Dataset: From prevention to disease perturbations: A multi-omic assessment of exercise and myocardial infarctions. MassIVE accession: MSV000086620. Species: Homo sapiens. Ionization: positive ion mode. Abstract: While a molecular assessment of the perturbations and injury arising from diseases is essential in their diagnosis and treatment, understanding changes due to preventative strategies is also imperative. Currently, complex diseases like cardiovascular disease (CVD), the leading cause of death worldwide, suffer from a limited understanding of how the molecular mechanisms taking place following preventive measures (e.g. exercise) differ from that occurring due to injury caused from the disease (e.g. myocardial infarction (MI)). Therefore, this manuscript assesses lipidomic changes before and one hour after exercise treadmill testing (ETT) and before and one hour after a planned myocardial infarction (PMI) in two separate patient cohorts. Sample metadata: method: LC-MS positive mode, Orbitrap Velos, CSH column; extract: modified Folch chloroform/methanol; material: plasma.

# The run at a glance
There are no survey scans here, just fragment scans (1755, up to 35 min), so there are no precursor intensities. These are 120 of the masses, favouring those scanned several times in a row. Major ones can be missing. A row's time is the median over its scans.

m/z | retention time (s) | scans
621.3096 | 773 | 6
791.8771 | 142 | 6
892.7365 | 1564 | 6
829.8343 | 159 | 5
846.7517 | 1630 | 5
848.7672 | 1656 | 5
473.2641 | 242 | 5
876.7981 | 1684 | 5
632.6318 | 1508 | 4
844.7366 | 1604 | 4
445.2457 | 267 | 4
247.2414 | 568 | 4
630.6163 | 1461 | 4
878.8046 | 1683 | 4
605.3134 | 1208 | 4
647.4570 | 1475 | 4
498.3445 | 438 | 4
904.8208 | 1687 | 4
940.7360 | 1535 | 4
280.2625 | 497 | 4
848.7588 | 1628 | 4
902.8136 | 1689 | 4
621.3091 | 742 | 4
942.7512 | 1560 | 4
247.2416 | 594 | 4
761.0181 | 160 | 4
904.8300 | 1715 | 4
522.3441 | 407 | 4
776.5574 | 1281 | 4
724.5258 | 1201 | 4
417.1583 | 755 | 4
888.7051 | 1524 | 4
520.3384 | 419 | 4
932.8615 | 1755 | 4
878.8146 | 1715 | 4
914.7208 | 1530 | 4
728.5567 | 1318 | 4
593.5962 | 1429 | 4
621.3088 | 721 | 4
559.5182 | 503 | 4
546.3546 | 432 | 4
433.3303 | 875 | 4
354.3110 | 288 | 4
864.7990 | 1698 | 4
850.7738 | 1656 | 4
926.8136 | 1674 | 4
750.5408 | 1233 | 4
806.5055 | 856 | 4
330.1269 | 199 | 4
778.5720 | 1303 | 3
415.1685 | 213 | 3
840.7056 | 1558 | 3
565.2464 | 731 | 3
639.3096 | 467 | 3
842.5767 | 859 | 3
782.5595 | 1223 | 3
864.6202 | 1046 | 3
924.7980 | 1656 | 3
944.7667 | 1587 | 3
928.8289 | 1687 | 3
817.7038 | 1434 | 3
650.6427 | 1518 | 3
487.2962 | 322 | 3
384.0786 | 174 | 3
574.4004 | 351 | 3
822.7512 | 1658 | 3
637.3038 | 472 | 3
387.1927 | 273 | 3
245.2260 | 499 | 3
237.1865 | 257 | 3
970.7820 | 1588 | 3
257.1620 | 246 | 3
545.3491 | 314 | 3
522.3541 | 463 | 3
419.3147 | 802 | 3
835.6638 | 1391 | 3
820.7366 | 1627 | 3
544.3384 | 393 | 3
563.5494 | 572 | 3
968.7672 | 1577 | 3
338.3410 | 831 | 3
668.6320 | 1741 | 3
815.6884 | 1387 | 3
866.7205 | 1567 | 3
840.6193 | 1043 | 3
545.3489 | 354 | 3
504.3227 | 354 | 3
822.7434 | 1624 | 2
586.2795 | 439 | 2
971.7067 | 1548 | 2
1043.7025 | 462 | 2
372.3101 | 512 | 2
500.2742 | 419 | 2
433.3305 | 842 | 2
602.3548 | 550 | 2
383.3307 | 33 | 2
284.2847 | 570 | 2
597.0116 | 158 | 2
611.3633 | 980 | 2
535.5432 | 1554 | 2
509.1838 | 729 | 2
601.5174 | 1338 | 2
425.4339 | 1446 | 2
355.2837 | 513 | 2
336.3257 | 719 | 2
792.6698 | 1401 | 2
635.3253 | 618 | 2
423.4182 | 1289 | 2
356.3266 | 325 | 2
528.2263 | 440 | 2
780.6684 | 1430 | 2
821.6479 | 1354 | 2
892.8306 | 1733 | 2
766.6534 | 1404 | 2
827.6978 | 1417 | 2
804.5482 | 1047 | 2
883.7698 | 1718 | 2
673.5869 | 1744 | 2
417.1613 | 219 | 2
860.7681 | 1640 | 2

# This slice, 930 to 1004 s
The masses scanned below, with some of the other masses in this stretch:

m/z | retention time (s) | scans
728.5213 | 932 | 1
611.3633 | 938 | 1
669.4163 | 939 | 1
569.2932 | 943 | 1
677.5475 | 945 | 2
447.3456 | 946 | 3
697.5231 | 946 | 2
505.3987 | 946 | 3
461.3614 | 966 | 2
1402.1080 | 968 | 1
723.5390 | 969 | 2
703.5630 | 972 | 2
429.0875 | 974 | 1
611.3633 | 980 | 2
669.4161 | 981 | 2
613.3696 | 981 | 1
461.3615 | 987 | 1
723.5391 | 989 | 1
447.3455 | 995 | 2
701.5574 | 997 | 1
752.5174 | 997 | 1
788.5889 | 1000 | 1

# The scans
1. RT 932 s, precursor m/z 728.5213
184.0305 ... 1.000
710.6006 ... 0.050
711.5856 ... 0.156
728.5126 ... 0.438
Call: C40H75NO8P+; most likely C40H74NO8P as [M+H]+. No structure assigned. (p = 0.75) Likely class: Glycerophospholipids. A better scan would help confirm this.

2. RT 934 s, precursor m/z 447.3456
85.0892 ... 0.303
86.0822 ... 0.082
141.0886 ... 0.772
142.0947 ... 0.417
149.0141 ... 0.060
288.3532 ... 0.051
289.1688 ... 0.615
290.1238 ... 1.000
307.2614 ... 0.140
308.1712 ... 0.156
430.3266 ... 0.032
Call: Ion formula probably C28H47O4+. A better scan would help confirm this. Much of the strong signal is not assigned to this ion.

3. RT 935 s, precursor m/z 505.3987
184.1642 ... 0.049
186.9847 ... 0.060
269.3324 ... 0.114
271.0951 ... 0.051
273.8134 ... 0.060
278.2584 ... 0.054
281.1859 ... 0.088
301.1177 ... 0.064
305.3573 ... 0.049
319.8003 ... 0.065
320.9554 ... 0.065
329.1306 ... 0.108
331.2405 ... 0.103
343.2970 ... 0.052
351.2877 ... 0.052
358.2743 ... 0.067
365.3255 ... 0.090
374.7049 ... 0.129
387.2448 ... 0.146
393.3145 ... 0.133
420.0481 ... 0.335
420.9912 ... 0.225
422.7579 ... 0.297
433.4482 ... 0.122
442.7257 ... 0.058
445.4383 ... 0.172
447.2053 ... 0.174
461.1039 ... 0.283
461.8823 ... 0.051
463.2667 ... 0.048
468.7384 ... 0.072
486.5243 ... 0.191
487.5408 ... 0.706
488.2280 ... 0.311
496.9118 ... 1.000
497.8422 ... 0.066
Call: Reads as siloxane background ion. A better scan would help confirm this. (p = 0.93)

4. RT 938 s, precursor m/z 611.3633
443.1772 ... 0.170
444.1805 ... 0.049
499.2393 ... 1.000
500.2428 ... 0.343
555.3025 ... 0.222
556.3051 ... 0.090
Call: Ion formula probably C40H52O3P+. (p = 0.66). Likely class: Benzene and substituted derivatives.
Possible structures for C40H51O3P [M+H]+ (probability): CC(C)(C)c1ccc(OP(Oc2ccc(-c3ccccc3)cc2)Oc2ccc(C(C)(C)C)cc2C(C)(C)C)c(C(C)(C)C)c1 (in silico), p=0.10; not listed, p=0.90
Peak formulas, by exact mass: 555.3025 = C36H44O3P+ loss of C4H8; 499.2393 = C32H36O3P+ loss of C8H16; 443.1772 = C28H28O3P+ loss of C12H24

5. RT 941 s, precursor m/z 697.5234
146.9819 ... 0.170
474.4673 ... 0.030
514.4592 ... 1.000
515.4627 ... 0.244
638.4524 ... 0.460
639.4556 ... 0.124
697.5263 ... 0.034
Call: [M+Na]+ of SM 32:1;O2, C37H75N2O6P. (p = 0.96).
Peak formulas, by exact mass: 697.5263 = C37H75N2NaO6P+ precursor; 638.4524 = C34H66NNaO6P+ loss of C3H9N; 514.4592 = C32H61NNaO2+ loss of C5H14NO4P; 146.9819 = C2H5NaO4P+

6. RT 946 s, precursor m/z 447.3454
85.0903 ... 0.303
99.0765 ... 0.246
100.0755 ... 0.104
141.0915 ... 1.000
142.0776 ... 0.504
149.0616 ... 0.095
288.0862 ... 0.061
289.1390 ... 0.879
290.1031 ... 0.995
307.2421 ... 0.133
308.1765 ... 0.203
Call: Ion formula probably C28H47O4+. Much of the strong signal is not assigned to this ion.

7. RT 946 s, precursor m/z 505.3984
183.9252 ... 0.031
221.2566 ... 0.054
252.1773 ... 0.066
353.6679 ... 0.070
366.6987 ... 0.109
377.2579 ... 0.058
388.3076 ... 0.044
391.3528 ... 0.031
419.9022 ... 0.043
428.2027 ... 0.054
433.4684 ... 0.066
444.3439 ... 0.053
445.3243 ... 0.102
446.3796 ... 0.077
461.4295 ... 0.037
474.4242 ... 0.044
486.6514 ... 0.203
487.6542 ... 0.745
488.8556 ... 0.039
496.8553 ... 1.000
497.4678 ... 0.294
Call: Reads as siloxane background ion. A better scan would help confirm this. (p = 0.93)

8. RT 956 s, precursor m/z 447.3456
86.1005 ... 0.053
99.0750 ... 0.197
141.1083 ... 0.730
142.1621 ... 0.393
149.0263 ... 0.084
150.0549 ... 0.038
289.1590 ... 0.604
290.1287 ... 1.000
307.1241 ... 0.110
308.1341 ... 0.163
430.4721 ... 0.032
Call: Ion formula probably C28H47O4+. Much of the strong signal is not assigned to this ion.

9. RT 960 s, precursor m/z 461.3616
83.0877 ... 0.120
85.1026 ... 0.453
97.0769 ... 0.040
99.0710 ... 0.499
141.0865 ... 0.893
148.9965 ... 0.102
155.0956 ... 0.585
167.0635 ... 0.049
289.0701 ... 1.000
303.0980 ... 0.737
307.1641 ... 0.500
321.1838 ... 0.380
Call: The ion is C29H49O4+. A better scan would help confirm this. Much of the strong signal is not assigned to this ion.

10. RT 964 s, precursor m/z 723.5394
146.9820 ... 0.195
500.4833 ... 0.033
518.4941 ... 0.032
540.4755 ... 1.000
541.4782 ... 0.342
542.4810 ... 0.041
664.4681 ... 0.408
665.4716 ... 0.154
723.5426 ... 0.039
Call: C39H77N2NaO6P+; most likely C39H77N2O6P as [M+Na]+. No structure assigned. (p = 0.99). Likely class: Sphingolipids.
Peak formulas, by exact mass: 723.5426 = C39H77N2NaO6P+ precursor; 664.4681 = C36H68NNaO6P+ loss of C3H9N; 146.9820 = C2H5NaO4P+

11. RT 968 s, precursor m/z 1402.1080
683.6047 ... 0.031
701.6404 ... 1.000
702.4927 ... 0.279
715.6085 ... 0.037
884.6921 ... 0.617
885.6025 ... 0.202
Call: Ion formula probably C78H155N4O12P2+. Another ion of the same compound would help confirm this. Much of the strong signal is not assigned to this ion.

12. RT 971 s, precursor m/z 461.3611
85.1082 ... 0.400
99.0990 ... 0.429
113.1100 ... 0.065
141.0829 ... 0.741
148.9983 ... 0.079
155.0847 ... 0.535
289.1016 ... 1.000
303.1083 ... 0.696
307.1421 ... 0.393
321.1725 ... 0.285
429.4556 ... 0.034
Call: The ion is C29H49O4+. A better scan would help confirm this. Much of the strong signal is not assigned to this ion.

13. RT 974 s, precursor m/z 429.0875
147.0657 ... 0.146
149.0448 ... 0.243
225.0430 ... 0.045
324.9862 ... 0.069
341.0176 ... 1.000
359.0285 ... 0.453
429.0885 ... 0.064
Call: Reads as siloxane background ion. (p = 0.95)

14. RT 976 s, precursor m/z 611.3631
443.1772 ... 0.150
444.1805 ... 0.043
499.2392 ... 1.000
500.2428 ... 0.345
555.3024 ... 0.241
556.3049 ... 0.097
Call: Ion formula probably C40H52O3P+. (p = 0.66). Likely class: Benzene and substituted derivatives.
Possible structures for C40H51O3P [M+H]+ (probability): CC(C)(C)c1ccc(OP(Oc2ccc(-c3ccccc3)cc2)Oc2ccc(C(C)(C)C)cc2C(C)(C)C)c(C(C)(C)C)c1 (in silico), p=0.10; not listed, p=0.90
Peak formulas, by exact mass: 555.3024 = C36H44O3P+ loss of C4H8; 499.2392 = C32H36O3P+ loss of C8H16; 443.1772 = C28H28O3P+ loss of C12H24

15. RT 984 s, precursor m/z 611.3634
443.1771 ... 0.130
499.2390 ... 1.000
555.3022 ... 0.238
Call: Ion formula probably C40H52O3P+. (p = 0.66). Likely class: Benzene and substituted derivatives.
Possible structures for C40H51O3P [M+H]+ (probability): CC(C)(C)c1ccc(OP(Oc2ccc(-c3ccccc3)cc2)Oc2ccc(C(C)(C)C)cc2C(C)(C)C)c(C(C)(C)C)c1 (in silico), p=0.10; not listed, p=0.90
Peak formulas, by exact mass: 555.3022 = C36H44O3P+ loss of C4H8; 499.2390 = C32H36O3P+ loss of C8H16; 443.1771 = C28H28O3P+ loss of C12H24

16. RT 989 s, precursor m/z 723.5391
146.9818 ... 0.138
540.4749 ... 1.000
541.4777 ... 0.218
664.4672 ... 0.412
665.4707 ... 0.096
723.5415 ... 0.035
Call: [M+Na]+ of SM 34:2;O2, C39H77N2O6P. (p = 0.96).
Peak formulas, by exact mass: 723.5415 = C39H77N2NaO6P+ precursor; 664.4672 = C36H68NNaO6P+ loss of C3H9N; 540.4749 = C34H63NNaO2+ loss of C5H14NO4P; 146.9818 = C2H5NaO4P+

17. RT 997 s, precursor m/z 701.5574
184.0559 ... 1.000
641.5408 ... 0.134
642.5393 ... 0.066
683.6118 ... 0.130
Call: The ion is C39H78N2O6P+. A better scan would help confirm this. Much of the strong signal is not assigned to this ion.

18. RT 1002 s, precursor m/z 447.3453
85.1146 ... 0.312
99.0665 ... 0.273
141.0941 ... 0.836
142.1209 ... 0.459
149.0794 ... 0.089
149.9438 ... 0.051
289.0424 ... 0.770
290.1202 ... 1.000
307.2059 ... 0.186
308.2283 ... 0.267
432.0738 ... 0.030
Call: Ion formula probably C28H47O4+. A better scan would help confirm this. Much of the strong signal is not assigned to this ion.

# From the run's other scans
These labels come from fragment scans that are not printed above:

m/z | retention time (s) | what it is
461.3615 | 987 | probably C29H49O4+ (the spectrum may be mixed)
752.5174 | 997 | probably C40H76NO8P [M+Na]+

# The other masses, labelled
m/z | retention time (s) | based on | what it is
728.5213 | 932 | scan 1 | probably C40H74NO8P [M+H]+
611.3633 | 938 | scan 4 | tentatively C40H52O3P+
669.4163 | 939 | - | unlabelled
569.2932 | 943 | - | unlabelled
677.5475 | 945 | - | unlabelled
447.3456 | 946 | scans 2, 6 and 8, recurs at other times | tentatively C28H47O4+ (the spectrum may be mixed) (perhaps background, or a peak's tail)
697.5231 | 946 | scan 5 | SM 32:1;O2, C37H75N2O6P [M+Na]+
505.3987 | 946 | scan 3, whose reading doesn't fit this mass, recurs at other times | unlabelled (perhaps background, or a peak's tail)
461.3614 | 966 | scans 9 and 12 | probably C29H49O4+ (the spectrum may be mixed)
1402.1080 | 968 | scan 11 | tentatively C78H155N4O12P2+ (the spectrum may be mixed)
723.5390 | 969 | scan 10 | probably C39H77N2O6P [M+Na]+
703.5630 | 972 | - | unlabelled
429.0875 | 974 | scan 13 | probably a siloxane background ion
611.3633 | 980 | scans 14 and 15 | tentatively C40H52O3P+
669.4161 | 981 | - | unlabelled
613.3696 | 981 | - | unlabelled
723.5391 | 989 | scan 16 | SM 34:2;O2, C39H77N2O6P [M+Na]+
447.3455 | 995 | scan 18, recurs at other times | tentatively C28H47O4+ (the spectrum may be mixed) (perhaps background, or a peak's tail)
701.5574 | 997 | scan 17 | probably C39H78N2O6P+ (the spectrum may be mixed)
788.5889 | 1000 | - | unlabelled